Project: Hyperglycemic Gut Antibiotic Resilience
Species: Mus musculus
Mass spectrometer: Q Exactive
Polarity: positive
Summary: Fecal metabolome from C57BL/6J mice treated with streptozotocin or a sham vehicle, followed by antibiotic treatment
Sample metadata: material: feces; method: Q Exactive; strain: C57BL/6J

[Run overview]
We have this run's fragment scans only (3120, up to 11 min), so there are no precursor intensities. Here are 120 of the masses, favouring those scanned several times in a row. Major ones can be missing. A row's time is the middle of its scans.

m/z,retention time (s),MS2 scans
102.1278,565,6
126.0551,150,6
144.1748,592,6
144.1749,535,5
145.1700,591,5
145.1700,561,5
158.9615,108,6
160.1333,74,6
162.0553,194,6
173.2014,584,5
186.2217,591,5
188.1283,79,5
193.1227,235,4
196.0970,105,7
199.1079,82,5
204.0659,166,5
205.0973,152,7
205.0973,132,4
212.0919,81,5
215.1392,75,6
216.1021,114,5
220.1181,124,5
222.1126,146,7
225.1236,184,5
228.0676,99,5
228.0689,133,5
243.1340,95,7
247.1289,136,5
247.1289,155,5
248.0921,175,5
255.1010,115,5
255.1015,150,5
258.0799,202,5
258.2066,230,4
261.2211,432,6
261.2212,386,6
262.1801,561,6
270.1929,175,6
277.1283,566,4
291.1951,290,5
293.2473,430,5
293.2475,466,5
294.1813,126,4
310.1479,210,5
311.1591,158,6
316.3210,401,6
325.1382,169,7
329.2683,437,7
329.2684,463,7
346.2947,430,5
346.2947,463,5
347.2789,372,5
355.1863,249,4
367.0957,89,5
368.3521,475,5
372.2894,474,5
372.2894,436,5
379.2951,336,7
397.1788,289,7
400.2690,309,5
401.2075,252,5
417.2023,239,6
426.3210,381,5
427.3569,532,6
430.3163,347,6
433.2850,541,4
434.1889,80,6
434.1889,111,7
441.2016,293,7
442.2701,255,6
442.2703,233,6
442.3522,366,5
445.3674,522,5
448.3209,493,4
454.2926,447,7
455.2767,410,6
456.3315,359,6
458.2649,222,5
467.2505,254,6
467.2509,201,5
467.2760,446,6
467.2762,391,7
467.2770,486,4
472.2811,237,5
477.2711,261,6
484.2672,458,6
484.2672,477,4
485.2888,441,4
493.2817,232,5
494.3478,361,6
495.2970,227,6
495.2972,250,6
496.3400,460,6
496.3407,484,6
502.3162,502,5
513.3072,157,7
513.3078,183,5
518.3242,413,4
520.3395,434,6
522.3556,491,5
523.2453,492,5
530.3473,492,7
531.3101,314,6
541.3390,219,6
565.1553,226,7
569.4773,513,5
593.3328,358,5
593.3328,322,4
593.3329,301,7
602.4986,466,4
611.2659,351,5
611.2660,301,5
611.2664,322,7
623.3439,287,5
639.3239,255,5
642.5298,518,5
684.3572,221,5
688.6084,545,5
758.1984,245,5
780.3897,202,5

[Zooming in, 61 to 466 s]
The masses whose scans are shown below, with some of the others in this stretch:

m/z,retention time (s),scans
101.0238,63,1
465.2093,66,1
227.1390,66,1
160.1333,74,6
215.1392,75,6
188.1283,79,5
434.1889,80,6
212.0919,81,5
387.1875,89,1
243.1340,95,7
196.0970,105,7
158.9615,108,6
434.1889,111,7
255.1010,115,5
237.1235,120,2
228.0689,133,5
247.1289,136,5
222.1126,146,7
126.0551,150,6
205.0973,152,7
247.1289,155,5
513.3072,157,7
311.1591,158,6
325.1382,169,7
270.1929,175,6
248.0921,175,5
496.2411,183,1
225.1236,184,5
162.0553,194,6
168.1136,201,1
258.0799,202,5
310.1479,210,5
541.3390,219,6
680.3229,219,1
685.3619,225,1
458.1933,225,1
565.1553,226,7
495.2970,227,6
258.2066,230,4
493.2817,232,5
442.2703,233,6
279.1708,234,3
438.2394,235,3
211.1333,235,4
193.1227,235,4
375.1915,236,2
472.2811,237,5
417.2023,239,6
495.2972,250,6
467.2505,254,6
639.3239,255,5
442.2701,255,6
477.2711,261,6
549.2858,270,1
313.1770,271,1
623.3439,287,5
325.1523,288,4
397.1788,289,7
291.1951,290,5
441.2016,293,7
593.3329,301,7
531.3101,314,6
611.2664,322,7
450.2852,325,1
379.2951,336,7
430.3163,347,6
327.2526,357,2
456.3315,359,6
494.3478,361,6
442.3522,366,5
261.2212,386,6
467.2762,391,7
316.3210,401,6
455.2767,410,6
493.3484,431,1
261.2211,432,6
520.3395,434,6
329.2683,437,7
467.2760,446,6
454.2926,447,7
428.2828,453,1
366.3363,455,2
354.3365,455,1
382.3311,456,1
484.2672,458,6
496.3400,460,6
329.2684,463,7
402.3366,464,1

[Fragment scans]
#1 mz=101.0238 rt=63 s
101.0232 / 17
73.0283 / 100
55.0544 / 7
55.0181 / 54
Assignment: The ion is C4H5O3+.

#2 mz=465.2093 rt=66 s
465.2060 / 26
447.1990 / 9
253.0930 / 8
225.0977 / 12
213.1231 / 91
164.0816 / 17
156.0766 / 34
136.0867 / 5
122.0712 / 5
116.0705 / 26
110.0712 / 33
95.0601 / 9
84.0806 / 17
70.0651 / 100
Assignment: Ion C20H29N6O7+, likely [M+H]+ of C20H28N6O7; structure open.
Ranked candidates for C20H28N6O7 [M+H]+: NC(CC(=O)O)C(=O)NC(Cc1cnc[nH]1)C(=O)N1CCCC1C(=O)N1CCCC1C(=O)O (in silico): 22% | none of these: 78%

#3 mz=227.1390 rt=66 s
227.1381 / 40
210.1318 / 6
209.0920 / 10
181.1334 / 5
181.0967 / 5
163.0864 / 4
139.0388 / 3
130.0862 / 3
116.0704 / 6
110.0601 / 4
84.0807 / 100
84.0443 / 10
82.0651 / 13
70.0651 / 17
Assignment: Ion C11H19N2O3+, likely [M+H]+ of C11H18N2O3; structure open. Class: Carboxylic acids and derivatives.
Ranked candidates for C11H18N2O3 [M+H]+: 1-(piperidine-2-carbonyl)pyrrolidine-2-carboxylic acid, O=C(O)C1CCCN1C(=O)C1CCCCN1: 15% | none of these: 85%

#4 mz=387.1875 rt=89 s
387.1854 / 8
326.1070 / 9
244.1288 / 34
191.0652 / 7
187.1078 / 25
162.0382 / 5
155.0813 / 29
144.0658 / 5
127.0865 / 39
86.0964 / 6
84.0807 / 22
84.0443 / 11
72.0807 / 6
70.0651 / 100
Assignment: Ion C16H27N4O7+, likely [M+H]+ of C16H26N4O7; structure open.

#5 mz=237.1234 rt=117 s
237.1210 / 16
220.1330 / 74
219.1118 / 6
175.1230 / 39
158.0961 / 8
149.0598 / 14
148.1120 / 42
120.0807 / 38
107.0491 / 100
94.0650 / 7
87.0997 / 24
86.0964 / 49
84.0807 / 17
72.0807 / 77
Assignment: Ion C12H17N2O3+, likely [M+H]+ of C12H16N2O3; structure open.

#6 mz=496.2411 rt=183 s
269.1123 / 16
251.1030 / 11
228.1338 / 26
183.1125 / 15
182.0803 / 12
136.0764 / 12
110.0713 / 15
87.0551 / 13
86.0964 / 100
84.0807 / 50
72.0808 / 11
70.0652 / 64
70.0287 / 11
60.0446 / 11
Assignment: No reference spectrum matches. Ranked ion formulas (unconfirmed): C22H34N5O8+ 0.16. Small ions: 110.0713 C5H8N3+, 87.0551 C3H7N2O+, 86.0964 C5H12N+, 84.0807 C5H10N+, 70.0652 C4H8N+.

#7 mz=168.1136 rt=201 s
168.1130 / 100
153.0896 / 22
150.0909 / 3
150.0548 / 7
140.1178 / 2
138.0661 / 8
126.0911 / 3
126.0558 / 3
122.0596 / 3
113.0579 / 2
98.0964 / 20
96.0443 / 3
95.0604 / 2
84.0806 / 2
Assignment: Best ion formula, uncertain: C8H14N3O+.

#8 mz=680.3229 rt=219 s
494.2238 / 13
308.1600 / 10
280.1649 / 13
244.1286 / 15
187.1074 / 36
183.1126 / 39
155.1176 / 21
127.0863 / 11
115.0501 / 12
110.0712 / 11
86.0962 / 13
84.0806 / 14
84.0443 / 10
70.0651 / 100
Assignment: Ion C30H46N7O11+, likely [M+H]+ of C30H45N7O11; structure open. Class: Polypeptides.

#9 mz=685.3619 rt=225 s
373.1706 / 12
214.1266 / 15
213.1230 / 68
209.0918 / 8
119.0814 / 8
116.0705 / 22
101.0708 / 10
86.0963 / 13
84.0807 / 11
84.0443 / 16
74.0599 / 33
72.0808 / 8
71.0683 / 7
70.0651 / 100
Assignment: Ion C30H50N7O11+, likely [M+H]+ of C30H49N7O11; structure open. The selected precursor is its M+1 isotope peak.

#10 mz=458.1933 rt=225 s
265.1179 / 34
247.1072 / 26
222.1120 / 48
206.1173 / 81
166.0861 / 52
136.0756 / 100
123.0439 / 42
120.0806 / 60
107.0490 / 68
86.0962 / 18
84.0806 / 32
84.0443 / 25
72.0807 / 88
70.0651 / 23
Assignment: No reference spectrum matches. Formula: undetermined. Small ions: 136.0756 C8H10NO+, 123.0439 C7H7O2+, 120.0806 C8H10N+, 107.0490 C7H7O+, 72.0807 C4H10N+.

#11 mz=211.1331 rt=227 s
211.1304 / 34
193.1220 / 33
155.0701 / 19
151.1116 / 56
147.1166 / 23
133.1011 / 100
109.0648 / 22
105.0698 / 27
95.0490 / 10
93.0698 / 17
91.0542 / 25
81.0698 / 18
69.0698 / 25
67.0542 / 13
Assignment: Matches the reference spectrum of Jasmonic acid. Formula C12H18O3, ion [M+H]+, structure C1(CC=CCC)C(=O)CCC1CC(=O)O. A positional isomer or stereoisomer could give the same spectrum.

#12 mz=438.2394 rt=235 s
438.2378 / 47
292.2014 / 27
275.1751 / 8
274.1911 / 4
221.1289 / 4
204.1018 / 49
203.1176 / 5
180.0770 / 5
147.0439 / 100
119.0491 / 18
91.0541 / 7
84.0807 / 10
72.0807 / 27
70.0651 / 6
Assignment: [M+H]+ of C25H31N3O4; best candidate, uncertain: Dicoumaroyl Spermidine, O=C(C=Cc1ccc(O)cc1)NCCCCNCCCNC(=O)C=Cc1ccc(O)cc1.
Ranked candidates for C25H31N3O4 [M+H]+: Dicoumaroyl Spermidine, O=C(C=Cc1ccc(O)cc1)NCCCCNCCCNC(=O)C=Cc1ccc(O)cc1: 53% | O=C1CC(c2ccc(O)cc2)NCCCN(C(=O)C=Cc2ccc(O)cc2)CCCCN1: 9% | O=C1CC(c2ccc(O)cc2)NCCCCN(C(=O)C=Cc2ccc(O)cc2)CCCN1 (in silico): 3% | none of these: 35%

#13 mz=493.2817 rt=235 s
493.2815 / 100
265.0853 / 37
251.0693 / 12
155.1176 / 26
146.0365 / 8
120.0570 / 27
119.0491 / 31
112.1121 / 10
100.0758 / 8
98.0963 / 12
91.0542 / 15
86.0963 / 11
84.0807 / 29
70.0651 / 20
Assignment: Ion C28H37N4O4+, likely [M+H]+ of C28H36N4O4; structure open.
Ranked candidates for C28H36N4O4 [M+H]+: O=C1C2c3cc(ccc3OC2c2ccc(O)cc2)C2CC(O)=NCCCN1CCCCNCCCN2: 24% | O=C1CC2NCCCNCCCCN(CCCN1)C(=O)C=Cc1ccc(O)c(c1)Oc1ccc2cc1: 20% | O=C1CC2NCCCNCCCCN(CCCN1)C(=O)C1c3c(cccc32)OC1c1ccc(O)cc1: 6% | O=C1CC2NCCCCNCCCN(CCCN1)C(=O)C1c3cc2ccc3OC1c1ccc(O)cc1: 3% | none of these: 47%

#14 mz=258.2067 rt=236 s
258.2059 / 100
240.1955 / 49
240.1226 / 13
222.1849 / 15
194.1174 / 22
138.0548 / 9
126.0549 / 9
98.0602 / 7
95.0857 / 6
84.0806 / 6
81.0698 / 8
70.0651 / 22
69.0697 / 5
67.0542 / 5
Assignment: Ion C14H28NO3+, likely [M+H]+ of C14H27NO3; structure open.
Ranked candidates for C14H27NO3 [M+H]+: CC1NC(CCCCCCCC(=O)O)CCC1O: 19% | none of these: 81%

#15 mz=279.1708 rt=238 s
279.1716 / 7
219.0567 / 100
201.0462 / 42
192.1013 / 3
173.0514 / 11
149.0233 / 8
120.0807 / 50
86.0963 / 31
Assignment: Best ion formula, uncertain: C15H23N2O3+.

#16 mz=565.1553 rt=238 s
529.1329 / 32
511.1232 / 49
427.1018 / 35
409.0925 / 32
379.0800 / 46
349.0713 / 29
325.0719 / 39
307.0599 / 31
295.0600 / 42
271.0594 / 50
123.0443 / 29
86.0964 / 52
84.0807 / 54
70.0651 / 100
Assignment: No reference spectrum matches. Ranked ion formulas (unconfirmed): C27H25N4O10+ 0.08. Neutral losses: 2 H2O to 529.1329, 3 H2O to 511.1232. Small ions: 123.0443 C7H7O2+, 86.0964 C5H12N+, 84.0807 C5H10N+, 70.0651 C4H8N+.

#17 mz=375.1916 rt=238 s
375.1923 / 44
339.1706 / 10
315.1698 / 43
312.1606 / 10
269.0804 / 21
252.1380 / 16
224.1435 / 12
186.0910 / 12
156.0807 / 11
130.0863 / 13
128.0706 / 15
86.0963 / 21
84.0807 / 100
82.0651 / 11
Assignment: Ion C20H27N2O5+, likely [M+H]+ of C20H26N2O5; structure open. A better scan would help confirm this.

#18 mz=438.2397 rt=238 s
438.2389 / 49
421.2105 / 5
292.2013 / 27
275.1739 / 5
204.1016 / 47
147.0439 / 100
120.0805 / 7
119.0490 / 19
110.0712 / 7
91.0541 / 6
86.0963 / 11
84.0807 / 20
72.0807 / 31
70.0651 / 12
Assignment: [M+H]+ of C25H31N3O4; best candidate, uncertain: Dicoumaroyl Spermidine, O=C(C=Cc1ccc(O)cc1)NCCCCNCCCNC(=O)C=Cc1ccc(O)cc1.
Ranked candidates for C25H31N3O4 [M+H]+: Dicoumaroyl Spermidine, O=C(C=Cc1ccc(O)cc1)NCCCCNCCCNC(=O)C=Cc1ccc(O)cc1: 51% | O=C1CC(c2ccc(O)cc2)NCCCN(C(=O)C=Cc2ccc(O)cc2)CCCCN1: 9% | O=C1CC(c2ccc(O)cc2)NCCCCN(C(=O)C=Cc2ccc(O)cc2)CCCN1 (in silico): 3% | none of these: 37%

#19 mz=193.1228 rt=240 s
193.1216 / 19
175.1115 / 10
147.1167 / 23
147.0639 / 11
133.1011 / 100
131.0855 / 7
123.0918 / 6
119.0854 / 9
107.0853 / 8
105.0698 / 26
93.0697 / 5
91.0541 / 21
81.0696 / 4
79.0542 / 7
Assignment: This mass peaks at the same time as that of scan 11, and the two masses fit one molecule, C12H18O3, as [M+H]+ there and [M+H-H2O]+ here. Likely Jasmonic acid, CCC=CCC1C(=O)CCC1CC(=O)O (C12H18O3, [M+H-H2O]+).
Ranked candidates for C12H18O3 [M+H-H2O]+: Jasmonic acid, CCC=CCC1C(=O)CCC1CC(=O)O: 76% | none of these: 24%

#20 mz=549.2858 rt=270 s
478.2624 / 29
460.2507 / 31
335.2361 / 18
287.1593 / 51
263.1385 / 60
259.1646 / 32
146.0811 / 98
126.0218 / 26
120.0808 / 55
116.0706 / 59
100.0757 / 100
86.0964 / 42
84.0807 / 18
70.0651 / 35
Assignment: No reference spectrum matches. Formula: undetermined. Small ions: 146.0811 C6H12NO3+, 120.0808 C8H10N+, 116.0706 C5H10NO2+, 100.0757 C5H10NO+, 86.0964 C5H12N+.

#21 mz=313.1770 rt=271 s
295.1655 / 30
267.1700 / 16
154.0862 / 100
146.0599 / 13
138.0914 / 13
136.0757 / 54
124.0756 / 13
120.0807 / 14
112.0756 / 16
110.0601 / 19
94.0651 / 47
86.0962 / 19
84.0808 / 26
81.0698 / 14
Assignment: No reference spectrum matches. Ranked ion formulas (unconfirmed): C15H25N2O5+ 0.77. If right, neutral C15H24N2O5, [M+H]+. Neutral losses: H2O to 295.1655. Small ions: 154.0862 C8H12NO2+, 136.0757 C8H10NO+, 94.0651 C6H8N+, 86.0962 C5H12N+, 84.0808 C5H10N+.

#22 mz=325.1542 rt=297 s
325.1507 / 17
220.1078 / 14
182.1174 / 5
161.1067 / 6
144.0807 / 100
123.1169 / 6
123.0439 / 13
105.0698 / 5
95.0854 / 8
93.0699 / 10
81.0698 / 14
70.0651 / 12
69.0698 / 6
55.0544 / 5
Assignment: Ion C19H21N2O3+, likely [M+H]+ of C19H20N2O3; structure open.
Ranked candidates for C19H20N2O3 [M+H]+: O=C(CCc1ccc(O)c(O)c1)NCCc1c[nH]c2ccccc12 (in silico): 21% | none of these: 79%

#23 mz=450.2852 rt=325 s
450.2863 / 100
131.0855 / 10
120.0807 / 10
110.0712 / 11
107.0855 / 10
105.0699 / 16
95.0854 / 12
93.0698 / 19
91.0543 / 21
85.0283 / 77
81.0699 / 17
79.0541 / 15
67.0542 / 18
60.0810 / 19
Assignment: Tentatively the lipid CAR 18:5;O2 (C25H39NO6, [M+H]+).

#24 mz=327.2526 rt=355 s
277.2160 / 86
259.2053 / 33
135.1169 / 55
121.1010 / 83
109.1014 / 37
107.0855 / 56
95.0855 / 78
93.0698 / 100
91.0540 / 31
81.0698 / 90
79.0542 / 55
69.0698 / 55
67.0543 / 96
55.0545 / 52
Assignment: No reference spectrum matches. Formula: undetermined. Small ions: 121.1010 C9H13+, 95.0855 C7H11+, 93.0698 C7H9+, 81.0698 C6H9+, 67.0543 C5H7+.

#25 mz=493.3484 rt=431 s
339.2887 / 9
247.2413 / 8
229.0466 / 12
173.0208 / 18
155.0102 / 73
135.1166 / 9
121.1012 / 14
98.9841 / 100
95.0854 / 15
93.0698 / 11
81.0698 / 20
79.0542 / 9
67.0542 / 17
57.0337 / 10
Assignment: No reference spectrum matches. Ranked ion formulas (unconfirmed): C27H50NaO6+ 0.09. Small ions: 121.1012 C9H13+, 95.0854 C7H11+, 93.0698 C7H9+, 81.0698 C6H9+, 67.0542 C5H7+.

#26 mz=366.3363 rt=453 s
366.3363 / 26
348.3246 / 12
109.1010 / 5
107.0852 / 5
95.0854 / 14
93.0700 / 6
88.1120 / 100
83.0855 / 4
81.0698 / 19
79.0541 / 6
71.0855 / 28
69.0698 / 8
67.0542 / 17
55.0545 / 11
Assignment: The ion is C23H44NO2+.

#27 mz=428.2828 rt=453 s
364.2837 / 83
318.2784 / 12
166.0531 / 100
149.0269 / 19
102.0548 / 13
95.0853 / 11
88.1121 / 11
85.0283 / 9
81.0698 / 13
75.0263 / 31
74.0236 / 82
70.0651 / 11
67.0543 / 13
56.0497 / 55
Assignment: Ion C23H42NO4S+, likely [M+H]+ of C23H41NO4S; structure open. Class: Carboxylic acids and derivatives.

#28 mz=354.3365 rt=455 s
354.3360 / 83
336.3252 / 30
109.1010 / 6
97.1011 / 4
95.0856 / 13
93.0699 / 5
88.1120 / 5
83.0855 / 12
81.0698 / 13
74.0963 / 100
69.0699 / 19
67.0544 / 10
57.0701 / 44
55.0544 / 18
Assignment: Ion C22H44NO2+, likely [M+H]+ of C22H43NO2; structure open.

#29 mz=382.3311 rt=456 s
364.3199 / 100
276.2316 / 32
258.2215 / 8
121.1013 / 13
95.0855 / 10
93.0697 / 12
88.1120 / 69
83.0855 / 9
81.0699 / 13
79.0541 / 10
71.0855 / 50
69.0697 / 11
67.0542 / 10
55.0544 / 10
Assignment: Ion C23H44NO3+, likely [M+H]+ of C23H43NO3; structure open.

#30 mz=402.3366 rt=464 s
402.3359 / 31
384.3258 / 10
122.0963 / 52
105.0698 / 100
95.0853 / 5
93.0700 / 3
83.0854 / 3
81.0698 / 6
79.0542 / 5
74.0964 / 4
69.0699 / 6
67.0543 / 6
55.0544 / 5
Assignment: The ion is C26H44NO2+.

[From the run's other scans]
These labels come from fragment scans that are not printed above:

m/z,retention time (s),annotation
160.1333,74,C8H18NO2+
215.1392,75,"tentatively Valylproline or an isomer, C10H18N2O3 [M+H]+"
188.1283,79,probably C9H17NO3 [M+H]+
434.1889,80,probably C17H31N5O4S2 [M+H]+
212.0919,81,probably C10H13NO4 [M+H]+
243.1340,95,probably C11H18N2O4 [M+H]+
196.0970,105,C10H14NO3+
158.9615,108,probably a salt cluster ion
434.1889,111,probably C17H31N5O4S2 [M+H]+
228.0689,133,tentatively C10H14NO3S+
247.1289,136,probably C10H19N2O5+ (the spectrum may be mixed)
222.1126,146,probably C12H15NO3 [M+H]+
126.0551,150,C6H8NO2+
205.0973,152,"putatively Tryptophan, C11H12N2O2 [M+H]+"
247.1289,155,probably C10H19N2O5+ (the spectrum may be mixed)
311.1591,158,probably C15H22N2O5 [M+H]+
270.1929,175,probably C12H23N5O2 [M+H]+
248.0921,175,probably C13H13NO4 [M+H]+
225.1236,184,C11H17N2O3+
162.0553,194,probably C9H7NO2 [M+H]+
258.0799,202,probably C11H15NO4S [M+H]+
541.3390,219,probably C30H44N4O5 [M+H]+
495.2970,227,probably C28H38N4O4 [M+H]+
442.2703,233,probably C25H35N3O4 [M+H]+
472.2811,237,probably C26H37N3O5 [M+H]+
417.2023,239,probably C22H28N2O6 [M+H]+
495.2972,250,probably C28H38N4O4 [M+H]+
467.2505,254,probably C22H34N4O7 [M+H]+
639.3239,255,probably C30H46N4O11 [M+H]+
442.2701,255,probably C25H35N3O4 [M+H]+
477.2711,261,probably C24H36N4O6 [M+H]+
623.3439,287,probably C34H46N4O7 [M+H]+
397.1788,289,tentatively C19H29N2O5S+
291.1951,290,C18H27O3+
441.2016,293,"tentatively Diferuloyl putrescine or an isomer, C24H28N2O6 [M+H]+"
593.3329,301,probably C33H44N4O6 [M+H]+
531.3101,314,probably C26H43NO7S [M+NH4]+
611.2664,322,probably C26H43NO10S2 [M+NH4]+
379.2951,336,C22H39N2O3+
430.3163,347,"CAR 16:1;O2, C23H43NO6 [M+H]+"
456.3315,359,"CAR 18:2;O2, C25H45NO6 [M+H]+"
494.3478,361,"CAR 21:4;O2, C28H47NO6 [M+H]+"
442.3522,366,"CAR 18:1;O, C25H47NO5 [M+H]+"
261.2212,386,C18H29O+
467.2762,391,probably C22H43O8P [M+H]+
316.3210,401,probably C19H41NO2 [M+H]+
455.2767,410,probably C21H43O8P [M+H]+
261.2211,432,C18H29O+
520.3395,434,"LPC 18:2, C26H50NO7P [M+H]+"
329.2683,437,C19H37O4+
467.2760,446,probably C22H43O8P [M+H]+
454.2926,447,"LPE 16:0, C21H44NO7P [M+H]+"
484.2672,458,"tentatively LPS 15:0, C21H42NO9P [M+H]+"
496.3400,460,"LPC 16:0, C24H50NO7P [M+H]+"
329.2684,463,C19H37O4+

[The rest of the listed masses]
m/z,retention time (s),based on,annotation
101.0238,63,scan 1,C4H5O3+
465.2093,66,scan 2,probably C20H28N6O7 [M+H]+
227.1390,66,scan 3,probably C11H18N2O3 [M+H]+
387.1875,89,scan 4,probably C16H26N4O7 [M+H]+
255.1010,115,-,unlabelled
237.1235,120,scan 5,probably C12H16N2O3 [M+H]+
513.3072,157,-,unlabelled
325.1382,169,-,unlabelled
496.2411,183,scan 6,unlabelled
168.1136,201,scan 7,tentatively C8H14N3O+
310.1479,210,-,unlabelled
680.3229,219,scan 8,probably C30H45N7O11 [M+H]+
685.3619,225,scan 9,perhaps an isotope peak of C30H50N7O11+
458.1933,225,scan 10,unlabelled
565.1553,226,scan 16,unlabelled
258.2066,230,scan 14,probably C14H27NO3 [M+H]+
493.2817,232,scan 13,probably C28H36N4O4 [M+H]+
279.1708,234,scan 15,tentatively C15H23N2O3+
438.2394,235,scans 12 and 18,"tentatively Dicoumaroyl Spermidine, C25H31N3O4 [M+H]+"
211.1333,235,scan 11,"putatively Jasmonic acid, C12H18O3 [M+H]+"
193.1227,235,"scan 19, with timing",probably [M+H-H2O]+ of the molecule that gives 211.1333 (putatively Jasmonic acid)
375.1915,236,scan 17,probably C20H26N2O5 [M+H]+
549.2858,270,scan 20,unlabelled
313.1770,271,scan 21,unlabelled
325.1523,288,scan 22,probably C19H20N2O3 [M+H]+
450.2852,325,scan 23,"tentatively CAR 18:5;O2, C25H39NO6 [M+H]+"
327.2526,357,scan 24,unlabelled
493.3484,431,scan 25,unlabelled
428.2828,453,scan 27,probably C23H41NO4S [M+H]+
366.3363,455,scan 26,C23H44NO2+
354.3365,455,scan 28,probably C22H43NO2 [M+H]+
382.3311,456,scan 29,probably C23H43NO3 [M+H]+
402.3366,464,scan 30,C26H44NO2+

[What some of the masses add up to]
- At 235 s, 2 masses probably come from one molecule, putatively Jasmonic acid (C12H18O3): 211.1333 [M+H]+ and 193.1227 [M+H-H2O]+.